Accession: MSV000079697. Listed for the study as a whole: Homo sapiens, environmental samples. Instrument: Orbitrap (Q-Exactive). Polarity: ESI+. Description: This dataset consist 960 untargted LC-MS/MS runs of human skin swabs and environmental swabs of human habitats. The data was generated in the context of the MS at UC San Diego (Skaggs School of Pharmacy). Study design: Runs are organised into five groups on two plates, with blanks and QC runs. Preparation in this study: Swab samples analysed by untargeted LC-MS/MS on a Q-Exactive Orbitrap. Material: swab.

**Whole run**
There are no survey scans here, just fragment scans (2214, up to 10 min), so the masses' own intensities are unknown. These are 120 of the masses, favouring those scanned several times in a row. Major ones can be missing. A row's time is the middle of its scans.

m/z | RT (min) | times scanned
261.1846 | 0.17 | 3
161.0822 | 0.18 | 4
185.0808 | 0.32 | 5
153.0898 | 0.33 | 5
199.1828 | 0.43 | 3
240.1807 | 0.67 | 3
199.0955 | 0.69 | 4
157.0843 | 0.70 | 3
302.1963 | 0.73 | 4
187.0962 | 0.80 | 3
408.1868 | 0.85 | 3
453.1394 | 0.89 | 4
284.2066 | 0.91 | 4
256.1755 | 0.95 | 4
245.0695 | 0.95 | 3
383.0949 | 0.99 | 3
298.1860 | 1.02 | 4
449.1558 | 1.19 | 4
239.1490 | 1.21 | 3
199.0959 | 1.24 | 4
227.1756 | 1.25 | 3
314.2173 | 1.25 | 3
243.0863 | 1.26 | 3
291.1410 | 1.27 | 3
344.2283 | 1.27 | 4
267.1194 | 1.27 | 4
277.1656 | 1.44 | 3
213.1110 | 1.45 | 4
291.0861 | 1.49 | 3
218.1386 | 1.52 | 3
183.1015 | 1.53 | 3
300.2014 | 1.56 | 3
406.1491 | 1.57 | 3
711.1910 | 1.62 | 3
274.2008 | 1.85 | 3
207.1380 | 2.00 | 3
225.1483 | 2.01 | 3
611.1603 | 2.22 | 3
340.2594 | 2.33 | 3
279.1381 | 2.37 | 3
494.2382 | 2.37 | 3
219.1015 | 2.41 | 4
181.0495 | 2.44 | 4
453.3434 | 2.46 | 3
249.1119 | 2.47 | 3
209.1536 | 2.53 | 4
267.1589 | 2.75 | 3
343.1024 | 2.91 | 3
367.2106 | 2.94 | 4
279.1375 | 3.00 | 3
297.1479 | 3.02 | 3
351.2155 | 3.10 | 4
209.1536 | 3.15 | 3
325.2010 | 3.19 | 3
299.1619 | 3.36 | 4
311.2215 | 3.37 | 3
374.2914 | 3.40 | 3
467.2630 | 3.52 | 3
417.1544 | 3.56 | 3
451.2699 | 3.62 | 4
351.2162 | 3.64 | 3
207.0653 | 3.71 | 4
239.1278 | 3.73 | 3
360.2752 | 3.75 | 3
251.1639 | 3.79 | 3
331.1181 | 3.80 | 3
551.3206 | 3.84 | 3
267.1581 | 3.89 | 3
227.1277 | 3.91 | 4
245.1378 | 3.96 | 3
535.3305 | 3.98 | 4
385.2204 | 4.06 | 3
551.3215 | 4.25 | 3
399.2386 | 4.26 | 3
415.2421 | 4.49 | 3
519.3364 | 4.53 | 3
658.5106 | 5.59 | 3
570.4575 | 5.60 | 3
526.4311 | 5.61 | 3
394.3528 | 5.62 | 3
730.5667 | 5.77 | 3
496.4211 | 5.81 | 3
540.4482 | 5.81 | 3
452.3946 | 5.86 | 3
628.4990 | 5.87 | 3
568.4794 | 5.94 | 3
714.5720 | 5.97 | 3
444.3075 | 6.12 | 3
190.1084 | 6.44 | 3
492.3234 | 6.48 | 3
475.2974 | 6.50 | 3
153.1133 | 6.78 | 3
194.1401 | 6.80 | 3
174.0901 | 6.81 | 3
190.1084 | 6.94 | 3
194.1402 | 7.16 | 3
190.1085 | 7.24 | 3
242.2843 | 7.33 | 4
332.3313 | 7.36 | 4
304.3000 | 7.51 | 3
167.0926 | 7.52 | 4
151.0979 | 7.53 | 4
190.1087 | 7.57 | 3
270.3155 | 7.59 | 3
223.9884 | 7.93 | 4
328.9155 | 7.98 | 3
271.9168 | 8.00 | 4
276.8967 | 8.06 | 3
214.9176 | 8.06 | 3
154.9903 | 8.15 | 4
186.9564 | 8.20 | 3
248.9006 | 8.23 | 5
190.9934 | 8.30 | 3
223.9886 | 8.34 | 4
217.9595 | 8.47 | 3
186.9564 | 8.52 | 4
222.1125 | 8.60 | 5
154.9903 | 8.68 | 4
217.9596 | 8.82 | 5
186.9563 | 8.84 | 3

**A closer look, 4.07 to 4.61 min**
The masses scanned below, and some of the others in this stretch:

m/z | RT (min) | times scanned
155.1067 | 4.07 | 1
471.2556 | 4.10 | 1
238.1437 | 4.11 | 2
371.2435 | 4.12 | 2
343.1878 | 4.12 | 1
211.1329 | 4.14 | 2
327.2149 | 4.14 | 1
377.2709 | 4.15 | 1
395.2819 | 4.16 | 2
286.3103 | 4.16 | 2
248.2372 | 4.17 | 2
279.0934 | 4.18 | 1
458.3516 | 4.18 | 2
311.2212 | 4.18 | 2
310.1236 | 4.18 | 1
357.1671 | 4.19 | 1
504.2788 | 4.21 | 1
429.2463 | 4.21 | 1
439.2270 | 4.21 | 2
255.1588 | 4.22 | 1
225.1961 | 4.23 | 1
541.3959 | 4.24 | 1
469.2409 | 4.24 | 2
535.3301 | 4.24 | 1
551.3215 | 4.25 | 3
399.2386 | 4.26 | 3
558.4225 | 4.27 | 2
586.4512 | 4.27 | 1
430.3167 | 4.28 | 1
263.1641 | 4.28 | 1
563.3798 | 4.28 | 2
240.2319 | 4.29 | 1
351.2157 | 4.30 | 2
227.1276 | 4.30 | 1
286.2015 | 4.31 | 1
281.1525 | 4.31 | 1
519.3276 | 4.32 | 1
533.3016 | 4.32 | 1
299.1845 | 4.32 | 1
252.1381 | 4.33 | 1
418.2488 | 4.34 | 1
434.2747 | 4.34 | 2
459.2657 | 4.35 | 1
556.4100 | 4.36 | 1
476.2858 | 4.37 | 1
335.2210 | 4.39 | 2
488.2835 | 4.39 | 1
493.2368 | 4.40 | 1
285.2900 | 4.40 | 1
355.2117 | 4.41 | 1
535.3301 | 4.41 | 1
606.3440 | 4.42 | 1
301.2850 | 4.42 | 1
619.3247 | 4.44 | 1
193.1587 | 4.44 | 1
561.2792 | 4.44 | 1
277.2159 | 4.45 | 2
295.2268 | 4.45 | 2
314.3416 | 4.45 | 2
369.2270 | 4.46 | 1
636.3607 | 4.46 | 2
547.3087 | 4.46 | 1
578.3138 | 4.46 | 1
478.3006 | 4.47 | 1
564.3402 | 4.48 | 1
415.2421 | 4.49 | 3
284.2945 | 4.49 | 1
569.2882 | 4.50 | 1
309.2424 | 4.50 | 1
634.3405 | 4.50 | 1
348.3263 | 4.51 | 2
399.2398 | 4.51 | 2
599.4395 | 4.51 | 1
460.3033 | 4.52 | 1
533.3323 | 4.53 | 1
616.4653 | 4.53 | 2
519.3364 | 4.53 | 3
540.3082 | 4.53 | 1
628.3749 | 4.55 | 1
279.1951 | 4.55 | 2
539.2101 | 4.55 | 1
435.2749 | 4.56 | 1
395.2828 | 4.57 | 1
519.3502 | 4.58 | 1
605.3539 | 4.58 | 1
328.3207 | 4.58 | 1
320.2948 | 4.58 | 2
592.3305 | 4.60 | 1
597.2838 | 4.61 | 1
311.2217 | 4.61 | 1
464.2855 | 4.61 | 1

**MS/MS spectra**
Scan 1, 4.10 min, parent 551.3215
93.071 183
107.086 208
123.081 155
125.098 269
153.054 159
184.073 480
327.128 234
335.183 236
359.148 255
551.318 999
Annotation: Small ions: 153.054 C8H9O3+, 123.081 C8H11O+, 107.086 C8H11+.

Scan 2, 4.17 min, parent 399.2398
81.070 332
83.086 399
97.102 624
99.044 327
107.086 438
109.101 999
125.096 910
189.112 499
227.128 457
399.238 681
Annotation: Small ions: 125.096 C8H13O+, 109.101 C8H13+, 107.086 C8H11+, 99.044 C5H7O2+, 97.102 C7H13+, 83.086 C6H11+, 81.070 C6H9+.

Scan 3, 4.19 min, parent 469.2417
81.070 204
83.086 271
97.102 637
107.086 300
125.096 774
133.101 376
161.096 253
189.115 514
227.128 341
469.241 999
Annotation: Ion C22H38NaO9+, likely [M+Na]+ of C22H38O9; structure open. A better scan would help confirm this.
Peak formulas, by exact mass:
81.070 C6H9+
83.086 C6H11+
97.102 C7H13+
107.086 C8H11+
125.096 C8H13O+
133.101 C10H13+
161.096 C11H13O+
227.128 C12H19O4+
469.241 C22H38NaO9+ precursor

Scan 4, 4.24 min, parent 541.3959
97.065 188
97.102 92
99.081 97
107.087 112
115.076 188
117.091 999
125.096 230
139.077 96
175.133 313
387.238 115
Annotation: Tentatively PPG (9), CC(O)COC(C)COC(C)COC(C)COC(C)COC(C)COC(C)COC(C)COC(C)CO (C27H56O10, [M+H]+). A better scan would help confirm this.
Peak formulas, by exact mass:
97.065 C6H9O+
97.102 C7H13+
99.081 C6H11O+
115.076 C6H11O2+
117.091 C6H13O2+
125.096 C8H13O+
175.133 C9H19O3+
Possible structures for C27H56O10 [M+H]+ (probability):
PPG (9), CC(O)COC(C)COC(C)COC(C)COC(C)COC(C)COC(C)COC(C)COC(C)CO 51%
none of these 49%

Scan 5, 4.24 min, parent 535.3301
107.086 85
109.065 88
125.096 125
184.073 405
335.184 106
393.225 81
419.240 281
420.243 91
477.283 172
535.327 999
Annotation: Small ions: 125.096 C8H13O+, 109.065 C7H9O+, 107.086 C8H11+.

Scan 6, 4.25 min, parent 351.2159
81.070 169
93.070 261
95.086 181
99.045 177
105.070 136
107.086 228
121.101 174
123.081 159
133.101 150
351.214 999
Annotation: Tentative formulas, best first: C20H31O5+, score 0.87. Assuming C20H31O5+: assigned ions: 133.101 C10H13+, 123.081 C8H11O+, 121.101 C9H13+, 107.086 C8H11+, 105.070 C8H9+, 99.045 C5H7O2+, 95.086 C7H11+, 93.070 C7H9+, 81.070 C6H9+.

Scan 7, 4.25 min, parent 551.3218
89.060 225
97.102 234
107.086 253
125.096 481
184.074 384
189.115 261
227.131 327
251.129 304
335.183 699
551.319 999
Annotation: Small ions: 125.096 C8H13O+, 107.086 C8H11+, 97.102 C7H13+, 89.060 C4H9O2+.

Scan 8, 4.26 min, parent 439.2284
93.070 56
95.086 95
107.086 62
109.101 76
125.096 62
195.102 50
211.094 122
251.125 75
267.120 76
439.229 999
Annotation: Ion C21H36NaO8+, likely [M+Na]+ of C21H36O8; structure open. A better scan would help confirm this.
Peak formulas, by exact mass:
93.070 C7H9+
95.086 C7H11+
107.086 C8H11+
109.101 C8H13+
125.096 C8H13O+
195.102 C11H15O3+
211.094 C9H16NaO4+
251.125 C12H20NaO4+
267.120 C12H20NaO5+
439.229 C21H36NaO8+ precursor

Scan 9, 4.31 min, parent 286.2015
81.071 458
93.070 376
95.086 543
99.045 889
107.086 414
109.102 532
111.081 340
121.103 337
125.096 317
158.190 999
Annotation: Ion formula C15H28NO4+; adduct and structure open.

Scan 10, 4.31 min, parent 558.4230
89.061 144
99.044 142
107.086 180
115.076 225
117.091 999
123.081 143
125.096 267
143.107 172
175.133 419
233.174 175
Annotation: Appears at about the same time as scan 4, and together they fit one molecule, C27H56O10, as [M+H]+ there and [M+NH4]+ here. Likely PPG (9), CC(O)COC(C)COC(C)COC(C)COC(C)COC(C)COC(C)COC(C)COC(C)CO (C27H56O10, [M+NH4]+).
Peak formulas, by exact mass:
99.044 C5H7O2+
107.086 C8H11+
115.076 C6H11O2+
117.091 C6H13O2+
123.081 C8H11O+
125.096 C8H13O+
143.107 C8H15O2+
175.133 C9H19O3+
233.174 C12H25O4+
Possible structures for C27H56O10 [M+NH4]+ (probability):
PPG (9), CC(O)COC(C)COC(C)COC(C)COC(C)COC(C)COC(C)COC(C)COC(C)CO 80%
none of these 20%

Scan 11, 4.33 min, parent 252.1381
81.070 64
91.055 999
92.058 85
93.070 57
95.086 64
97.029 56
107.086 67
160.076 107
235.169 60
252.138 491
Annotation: Ion C17H18NO+, likely [M+H]+ of C17H17NO; structure open.
Peak formulas, by exact mass:
81.070 C6H9+
91.055 C7H7+
93.070 C7H9+
95.086 C7H11+
107.086 C8H11+
160.076 C10H10NO+ (loss of C7H8)
252.138 C17H18NO+ precursor

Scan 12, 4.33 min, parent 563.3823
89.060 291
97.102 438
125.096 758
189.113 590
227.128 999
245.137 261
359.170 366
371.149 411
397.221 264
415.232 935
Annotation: Appears at about the same time as scan 10, and the two masses fit one molecule, C27H56O10, as [M+NH4]+ there and [M+Na]+ here. Without that clue: Small ions: 125.096 C8H13O+, 97.102 C7H13+, 89.060 C4H9O2+.

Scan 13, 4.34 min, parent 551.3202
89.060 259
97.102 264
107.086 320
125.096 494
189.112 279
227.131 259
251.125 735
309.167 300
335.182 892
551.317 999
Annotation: Small ions: 125.096 C8H13O+, 107.086 C8H11+, 97.102 C7H13+, 89.060 C4H9O2+.

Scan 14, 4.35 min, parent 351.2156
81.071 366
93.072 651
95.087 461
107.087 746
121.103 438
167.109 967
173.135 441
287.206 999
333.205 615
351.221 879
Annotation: Precursor loses H2O to 333.205.

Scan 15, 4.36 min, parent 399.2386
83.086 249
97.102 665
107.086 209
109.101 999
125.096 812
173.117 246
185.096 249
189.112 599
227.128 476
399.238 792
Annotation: Ion C21H35O7+, likely [M+H]+ of C21H34O7; structure open.
Peak formulas, by exact mass:
83.086 C6H11+
97.102 C7H13+
107.086 C8H11+
109.101 C8H13+
125.096 C8H13O+
173.117 C9H17O3+
185.096 C13H13O+
189.112 C9H17O4+
227.128 C12H19O4+
399.238 C21H35O7+ precursor

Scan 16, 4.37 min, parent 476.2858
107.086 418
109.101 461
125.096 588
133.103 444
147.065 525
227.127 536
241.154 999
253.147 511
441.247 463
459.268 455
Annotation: Best ion formula, uncertain: C23H42NO9+. A better scan would help confirm this.
Peak formulas, by exact mass:
107.086 C8H11+
109.101 C8H13+
125.096 C8H13O+
147.065 C6H11O4+
227.127 C12H19O4+

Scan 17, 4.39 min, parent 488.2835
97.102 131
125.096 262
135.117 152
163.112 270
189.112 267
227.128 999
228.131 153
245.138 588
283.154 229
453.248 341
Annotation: Precursor loses H2O + NH3 to 453.248. Small ions: 163.112 C11H15O+, 135.117 C10H15+, 125.096 C8H13O+, 97.102 C7H13+. Tentative formulas, best first: C24H42NO9+, score 0.13.

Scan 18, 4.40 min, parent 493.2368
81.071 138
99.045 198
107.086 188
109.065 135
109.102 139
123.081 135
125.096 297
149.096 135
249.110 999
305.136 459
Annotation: Small ions: 149.096 C10H13O+, 125.096 C8H13O+, 123.081 C8H11O+, 109.102 C8H13+, 109.065 C7H9O+, 107.086 C8H11+, 99.045 C5H7O2+.

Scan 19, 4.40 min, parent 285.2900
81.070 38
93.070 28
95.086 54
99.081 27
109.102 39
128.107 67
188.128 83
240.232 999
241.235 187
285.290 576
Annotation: Tentatively N-[3-(Dimethylamino)propyl]dodecanamide, CCCCCCCCCCCC(=O)NCCCN(C)C or a related isomer (C17H36N2O, [M+H]+).
Peak formulas, by exact mass:
95.086 C7H11+
128.107 C7H14NO+
240.232 C15H30NO+ (loss of C2H7N)
285.290 C17H37N2O+ precursor

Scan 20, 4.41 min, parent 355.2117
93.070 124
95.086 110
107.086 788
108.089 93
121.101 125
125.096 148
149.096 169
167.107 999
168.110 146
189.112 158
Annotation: Best ion formula, uncertain: C19H31O6+.
Peak formulas, by exact mass:
93.070 C7H9+
95.086 C7H11+
107.086 C8H11+
121.101 C9H13+
125.096 C8H13O+
149.096 C10H13O+
167.107 C10H15O2+
189.112 C9H17O4+

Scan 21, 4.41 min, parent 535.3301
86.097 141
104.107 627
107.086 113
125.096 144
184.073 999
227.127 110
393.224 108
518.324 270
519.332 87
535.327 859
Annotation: Small ions: 125.096 C8H13O+, 107.086 C8H11+, 104.107 C5H14NO+, 86.097 C5H12N+.

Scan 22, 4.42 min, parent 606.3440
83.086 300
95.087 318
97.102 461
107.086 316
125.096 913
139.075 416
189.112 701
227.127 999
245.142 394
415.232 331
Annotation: Small ions: 125.096 C8H13O+, 107.086 C8H11+, 97.102 C7H13+, 83.086 C6H11+.

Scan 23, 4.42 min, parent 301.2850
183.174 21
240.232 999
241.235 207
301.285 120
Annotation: Likely lauramidopropyl dimethylamine oxide, CCCCCCCCCCCC(=O)NCCC[N+](C)(C)[O-] or a close isomer (C17H36N2O2, [M+H]+). Likely class: Fatty Acyls.
Peak formulas, by exact mass:
240.232 C15H30NO+ (loss of C2H7NO)
301.285 C17H37N2O2+ precursor

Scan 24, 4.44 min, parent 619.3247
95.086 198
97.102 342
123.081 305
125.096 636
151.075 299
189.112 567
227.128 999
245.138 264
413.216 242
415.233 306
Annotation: Small ions: 125.096 C8H13O+, 123.081 C8H11O+, 97.102 C7H13+, 95.086 C7H11+. Tentative formulas, best first: C37H47O8+, score 0.18; C30H52O11P+, score 0.16.

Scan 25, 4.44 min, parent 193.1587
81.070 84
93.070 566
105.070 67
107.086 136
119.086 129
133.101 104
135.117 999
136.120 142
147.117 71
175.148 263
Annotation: Ion C13H21O+, likely [M+H]+ of C13H20O; structure open.
Peak formulas, by exact mass:
81.070 C6H9+
93.070 C7H9+
105.070 C8H9+ (loss of C5H12O)
107.086 C8H11+ (loss of C5H10O)
119.086 C9H11+ (loss of C4H10O)
133.101 C10H13+ (loss of C3H8O)
135.117 C10H15+ (loss of C3H6O)
147.117 C11H15+ (loss of C2H6O)
175.148 C13H19+ (loss of H2O)
Possible structures for C13H20O [M+H]+ (probability):
Ionone, CC(=O)C=CC1C(C)=CCCC1(C)C 10%
1-(3-methyl-6-prop-1-en-2-ylcyclohex-2-en-1-yl)propan-2-one, C=C(C)C1CCC(C)=CC1CC(C)=O 5%
pseudoionone, CC(=O)C=CC=C(C)CCC=C(C)C 4%
none of these 81%

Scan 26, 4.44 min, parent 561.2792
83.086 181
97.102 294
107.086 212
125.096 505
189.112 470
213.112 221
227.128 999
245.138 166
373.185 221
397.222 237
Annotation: Small ions: 125.096 C8H13O+, 107.086 C8H11+, 97.102 C7H13+, 83.086 C6H11+. Tentative formulas, best first: C29H41N2O9+, score 0.13.

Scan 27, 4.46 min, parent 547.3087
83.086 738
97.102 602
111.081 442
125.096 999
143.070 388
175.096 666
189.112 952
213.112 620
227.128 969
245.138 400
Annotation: Best ion formula, uncertain: C27H47O11+.
Peak formulas, by exact mass:
83.086 C6H11+
97.102 C7H13+
111.081 C7H11O+
125.096 C8H13O+
143.070 C7H11O3+
175.096 C8H15O4+
189.112 C9H17O4+
213.112 C11H17O4+
227.128 C12H19O4+
245.138 C12H21O5+

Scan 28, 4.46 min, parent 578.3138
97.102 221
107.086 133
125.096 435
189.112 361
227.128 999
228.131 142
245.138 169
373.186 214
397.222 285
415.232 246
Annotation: Best ion formula, uncertain: C27H48NO12+.
Peak formulas, by exact mass:
97.102 C7H13+
107.086 C8H11+
125.096 C8H13O+
189.112 C9H17O4+
227.128 C12H19O4+
245.138 C12H21O5+
373.186 C18H29O8+
397.222 C21H33O7+
415.232 C21H35O8+

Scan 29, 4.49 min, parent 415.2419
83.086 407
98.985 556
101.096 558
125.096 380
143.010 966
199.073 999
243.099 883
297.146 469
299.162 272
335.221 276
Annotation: Small ions: 125.096 C8H13O+, 101.096 C6H13O+, 83.086 C6H11+.

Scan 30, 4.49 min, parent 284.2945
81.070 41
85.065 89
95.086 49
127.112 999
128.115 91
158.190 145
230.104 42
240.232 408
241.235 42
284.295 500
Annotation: Ion C18H38NO+, likely [M+H]+ of C18H37NO; structure open.
Peak formulas, by exact mass:
81.070 C6H9+
85.065 C5H9O+
95.086 C7H11+
127.112 C8H15O+
158.190 C10H24N+
240.232 C15H30NO+ (loss of C3H8)
284.295 C18H38NO+ precursor

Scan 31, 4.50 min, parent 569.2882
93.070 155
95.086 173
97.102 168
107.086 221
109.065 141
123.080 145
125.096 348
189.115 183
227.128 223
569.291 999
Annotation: Small ions: 125.096 C8H13O+, 123.080 C8H11O+, 109.065 C7H9O+, 107.086 C8H11+, 97.102 C7H13+, 95.086 C7H11+, 93.070 C7H9+. Tentative formulas, best first: C28H45N2O8S+, score 0.26.

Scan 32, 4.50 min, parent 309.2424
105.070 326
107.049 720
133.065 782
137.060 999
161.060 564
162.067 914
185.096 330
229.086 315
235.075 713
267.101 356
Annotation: Ion C19H33O3+, likely [M+H]+ of C19H32O3; structure open.
Peak formulas, by exact mass:
105.070 C8H9+
107.049 C7H7O+
133.065 C9H9O+
137.060 C8H9O2+

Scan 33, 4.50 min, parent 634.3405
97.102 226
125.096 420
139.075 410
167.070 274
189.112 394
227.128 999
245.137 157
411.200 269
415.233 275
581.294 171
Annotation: Best ion formula, uncertain: C30H52NO13+.
Peak formulas, by exact mass:
97.102 C7H13+
125.096 C8H13O+
139.075 C8H11O2+
167.070 C9H11O3+
189.112 C9H17O4+
227.128 C12H19O4+
415.233 C21H35O8+
581.294 C30H45O11+ (loss of 2 H2O + NH3)

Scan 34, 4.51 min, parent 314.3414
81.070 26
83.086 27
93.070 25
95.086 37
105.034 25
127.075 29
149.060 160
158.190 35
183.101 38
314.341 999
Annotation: Ion formula C20H44NO+; adduct and structure open. A better scan would help confirm this.

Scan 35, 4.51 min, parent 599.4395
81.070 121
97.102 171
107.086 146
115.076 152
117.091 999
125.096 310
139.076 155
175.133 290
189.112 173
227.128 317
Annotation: Small ions: 125.096 C8H13O+, 117.091 C6H13O2+, 115.076 C6H11O2+, 107.086 C8H11+, 97.102 C7H13+, 81.070 C6H9+.

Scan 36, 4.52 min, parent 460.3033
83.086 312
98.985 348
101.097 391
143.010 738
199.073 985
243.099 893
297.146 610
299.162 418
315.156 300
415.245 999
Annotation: Ion C20H47NO8P+, likely [M+NH4]+ of C20H43O8P; structure open.
Peak formulas, by exact mass:
83.086 C6H11+
98.985 H4O4P+
101.097 C6H13O+
143.010 C2H8O5P+
199.073 C6H16O5P+
243.099 C8H20O6P+
299.162 C12H28O6P+
315.156 C12H28O7P+
415.245 C18H40O8P+ (loss of C2H7N)

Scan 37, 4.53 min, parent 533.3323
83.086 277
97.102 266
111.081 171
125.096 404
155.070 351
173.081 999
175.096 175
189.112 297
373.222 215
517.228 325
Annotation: Best ion formula, uncertain: C27H49O10+.
Peak formulas, by exact mass:
83.086 C6H11+
97.102 C7H13+
111.081 C7H11O+
125.096 C8H13O+
155.070 C8H11O3+
173.081 C8H13O4+
175.096 C8H15O4+
189.112 C9H17O4+
373.222 C19H33O7+

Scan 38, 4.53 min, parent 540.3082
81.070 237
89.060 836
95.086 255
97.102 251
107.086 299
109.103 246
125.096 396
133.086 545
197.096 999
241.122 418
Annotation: Tentative formulas, best first: C28H47NO7P+, score 0.62. The first would be C28H46NO7P as [M+H]+. Assuming C28H47NO7P+: assigned product ions: 241.122 C16H17O2+, 197.096 C14H13O+, 125.096 C8H13O+, 107.086 C8H11+, 97.102 C7H13+, 95.086 C7H11+, 81.070 C6H9+.

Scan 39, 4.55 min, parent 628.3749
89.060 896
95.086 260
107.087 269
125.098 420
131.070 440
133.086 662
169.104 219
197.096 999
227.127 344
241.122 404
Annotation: Small ions: 133.086 C6H13O3+, 131.070 C6H11O3+, 95.086 C7H11+, 89.060 C4H9O2+.

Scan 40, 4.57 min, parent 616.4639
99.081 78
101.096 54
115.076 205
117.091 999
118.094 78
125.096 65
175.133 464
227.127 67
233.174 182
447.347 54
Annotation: Tentatively PPG (10), CC(O)COC(C)COC(C)COC(C)COC(C)COC(C)COC(C)COC(C)COC(C)COC(C)CO (C30H62O11, [M+NH4]+).
Peak formulas, by exact mass:
99.081 C6H11O+
101.096 C6H13O+
115.076 C6H11O2+
117.091 C6H13O2+
125.096 C8H13O+
175.133 C9H19O3+
227.127 C12H19O4+
233.174 C12H25O4+
Possible structures for C30H62O11 [M+NH4]+ (probability):
PPG (10), CC(O)COC(C)COC(C)COC(C)COC(C)COC(C)COC(C)COC(C)COC(C)COC(C)CO 67%
CC(O)COC(C)COC(C)COC(C)COC(C)COCC(C)OCC(C)OCC(C)OCC(C)OCC(C)O 7%
none of these 26%

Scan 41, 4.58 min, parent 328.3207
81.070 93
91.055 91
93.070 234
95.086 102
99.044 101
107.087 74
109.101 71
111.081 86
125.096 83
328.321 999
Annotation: Best ion formula, uncertain: C20H42NO2+. A better scan would help confirm this.
Peak formulas, by exact mass:
81.070 C6H9+
91.055 C7H7+
93.070 C7H9+
95.086 C7H11+
99.044 C5H7O2+
109.101 C8H13+
111.081 C7H11O+
125.096 C8H13O+
328.321 C20H42NO2+ precursor

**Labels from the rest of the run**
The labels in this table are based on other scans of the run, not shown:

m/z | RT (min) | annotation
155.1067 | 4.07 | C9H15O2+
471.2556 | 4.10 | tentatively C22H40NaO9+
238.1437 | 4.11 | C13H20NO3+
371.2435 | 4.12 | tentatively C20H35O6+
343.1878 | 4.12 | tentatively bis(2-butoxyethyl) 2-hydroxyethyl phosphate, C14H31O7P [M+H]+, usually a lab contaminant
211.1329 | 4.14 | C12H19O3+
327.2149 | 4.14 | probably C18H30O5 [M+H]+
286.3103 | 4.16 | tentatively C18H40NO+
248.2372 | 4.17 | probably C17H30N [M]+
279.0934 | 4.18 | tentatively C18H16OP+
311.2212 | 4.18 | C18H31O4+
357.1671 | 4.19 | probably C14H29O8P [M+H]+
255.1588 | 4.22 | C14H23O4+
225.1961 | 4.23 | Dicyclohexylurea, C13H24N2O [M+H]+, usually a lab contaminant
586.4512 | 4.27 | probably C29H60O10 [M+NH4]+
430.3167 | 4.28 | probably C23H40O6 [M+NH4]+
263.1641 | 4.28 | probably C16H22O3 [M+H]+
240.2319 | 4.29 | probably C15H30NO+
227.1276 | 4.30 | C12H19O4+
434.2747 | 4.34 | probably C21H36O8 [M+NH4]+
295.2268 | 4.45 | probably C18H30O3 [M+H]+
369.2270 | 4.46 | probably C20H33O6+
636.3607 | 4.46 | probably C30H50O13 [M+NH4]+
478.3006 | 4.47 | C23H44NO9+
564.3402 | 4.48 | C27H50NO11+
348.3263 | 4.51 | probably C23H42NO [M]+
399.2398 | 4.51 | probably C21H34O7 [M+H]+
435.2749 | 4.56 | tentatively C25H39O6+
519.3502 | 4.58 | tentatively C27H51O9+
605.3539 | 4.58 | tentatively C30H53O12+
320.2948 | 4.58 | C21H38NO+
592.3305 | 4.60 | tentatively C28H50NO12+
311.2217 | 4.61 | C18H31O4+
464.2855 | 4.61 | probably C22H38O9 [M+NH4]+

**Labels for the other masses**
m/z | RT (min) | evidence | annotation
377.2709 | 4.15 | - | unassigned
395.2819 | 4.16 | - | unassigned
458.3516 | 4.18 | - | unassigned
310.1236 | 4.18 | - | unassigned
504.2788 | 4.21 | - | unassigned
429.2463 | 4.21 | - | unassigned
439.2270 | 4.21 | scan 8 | probably C21H36O8 [M+Na]+
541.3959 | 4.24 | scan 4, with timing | probably [M+H]+ of the molecule that gives 558.4225 (likely PPG (9)), usually a lab contaminant
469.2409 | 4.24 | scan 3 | probably C22H38O9 [M+Na]+
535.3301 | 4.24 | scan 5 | unassigned
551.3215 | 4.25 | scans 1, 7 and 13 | unassigned
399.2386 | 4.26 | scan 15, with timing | probably [M+H-H2O]+ of the molecule that gives 434.2747 (C21H36O8)
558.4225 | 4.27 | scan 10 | likely PPG (9), C27H56O10 [M+NH4]+, usually a lab contaminant
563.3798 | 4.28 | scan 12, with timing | probably [M+Na]+ of the molecule that gives 558.4225 (likely PPG (9)), usually a lab contaminant
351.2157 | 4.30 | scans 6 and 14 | unassigned
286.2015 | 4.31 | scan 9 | probably C15H28NO4+
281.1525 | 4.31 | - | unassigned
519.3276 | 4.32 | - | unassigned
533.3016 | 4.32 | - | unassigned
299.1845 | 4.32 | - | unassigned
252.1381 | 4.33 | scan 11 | probably C17H17NO [M+H]+
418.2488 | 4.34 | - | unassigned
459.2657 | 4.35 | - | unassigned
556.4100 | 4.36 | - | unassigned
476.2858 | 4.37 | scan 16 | tentatively C23H42NO9+
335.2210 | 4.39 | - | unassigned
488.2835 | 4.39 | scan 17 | unassigned
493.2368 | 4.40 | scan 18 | unassigned
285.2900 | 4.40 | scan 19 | tentatively N-[3-(Dimethylamino)propyl]dodecanamide or an isomer, C17H36N2O [M+H]+, usually a lab contaminant
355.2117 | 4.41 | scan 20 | tentatively C19H31O6+
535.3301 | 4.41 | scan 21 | unassigned
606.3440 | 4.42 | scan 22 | unassigned
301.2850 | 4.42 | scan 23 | likely lauramidopropyl dimethylamine oxide or an isomer, C17H36N2O2 [M+H]+, usually a lab contaminant
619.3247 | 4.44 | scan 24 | unassigned
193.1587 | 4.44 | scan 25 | probably C13H20O [M+H]+
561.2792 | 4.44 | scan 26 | unassigned
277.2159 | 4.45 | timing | probably [M+H-H2O]+ of the molecule that gives 295.2268 (C18H30O3)
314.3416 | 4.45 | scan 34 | probably C20H44NO+
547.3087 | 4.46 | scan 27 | tentatively C27H47O11+
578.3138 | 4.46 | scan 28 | tentatively C27H48NO12+
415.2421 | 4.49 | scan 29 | unassigned
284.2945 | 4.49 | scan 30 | probably C18H37NO [M+H]+
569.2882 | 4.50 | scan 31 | unassigned
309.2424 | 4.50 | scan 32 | probably C19H32O3 [M+H]+
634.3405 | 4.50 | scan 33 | tentatively C30H52NO13+
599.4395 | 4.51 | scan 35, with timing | probably [M+H]+ of the molecule that gives 616.4653 (tentatively PPG (10)), usually a lab contaminant
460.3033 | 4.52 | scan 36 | probably C20H43O8P [M+NH4]+
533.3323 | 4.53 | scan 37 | tentatively C27H49O10+
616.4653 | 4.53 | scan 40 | tentatively PPG (10), C30H62O11 [M+NH4]+, usually a lab contaminant
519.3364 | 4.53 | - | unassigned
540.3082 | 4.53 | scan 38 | unassigned
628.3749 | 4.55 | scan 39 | unassigned
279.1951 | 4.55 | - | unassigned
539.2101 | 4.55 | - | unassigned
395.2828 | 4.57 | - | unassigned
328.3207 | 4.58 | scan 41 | tentatively C20H42NO2+
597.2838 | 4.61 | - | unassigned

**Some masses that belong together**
- At 4.27 min, 3 masses probably come from one molecule, likely PPG (9) (C27H56O10), usually a lab contaminant: 558.4225 [M+NH4]+, 541.3959 [M+H]+ and 563.3798 [M+Na]+.
- At 4.34 min, 2 masses probably come from one molecule, C21H36O8: 434.2747 [M+NH4]+ and 399.2386 [M+H-H2O]+.
- At 4.45 min, 2 masses probably come from one molecule, C18H30O3: 295.2268 [M+H]+ and 277.2159 [M+H-H2O]+.
- At 4.53 min, 2 masses probably come from one molecule, tentatively PPG (10) (C30H62O11), usually a lab contaminant: 616.4653 [M+NH4]+ and 599.4395 [M+H]+.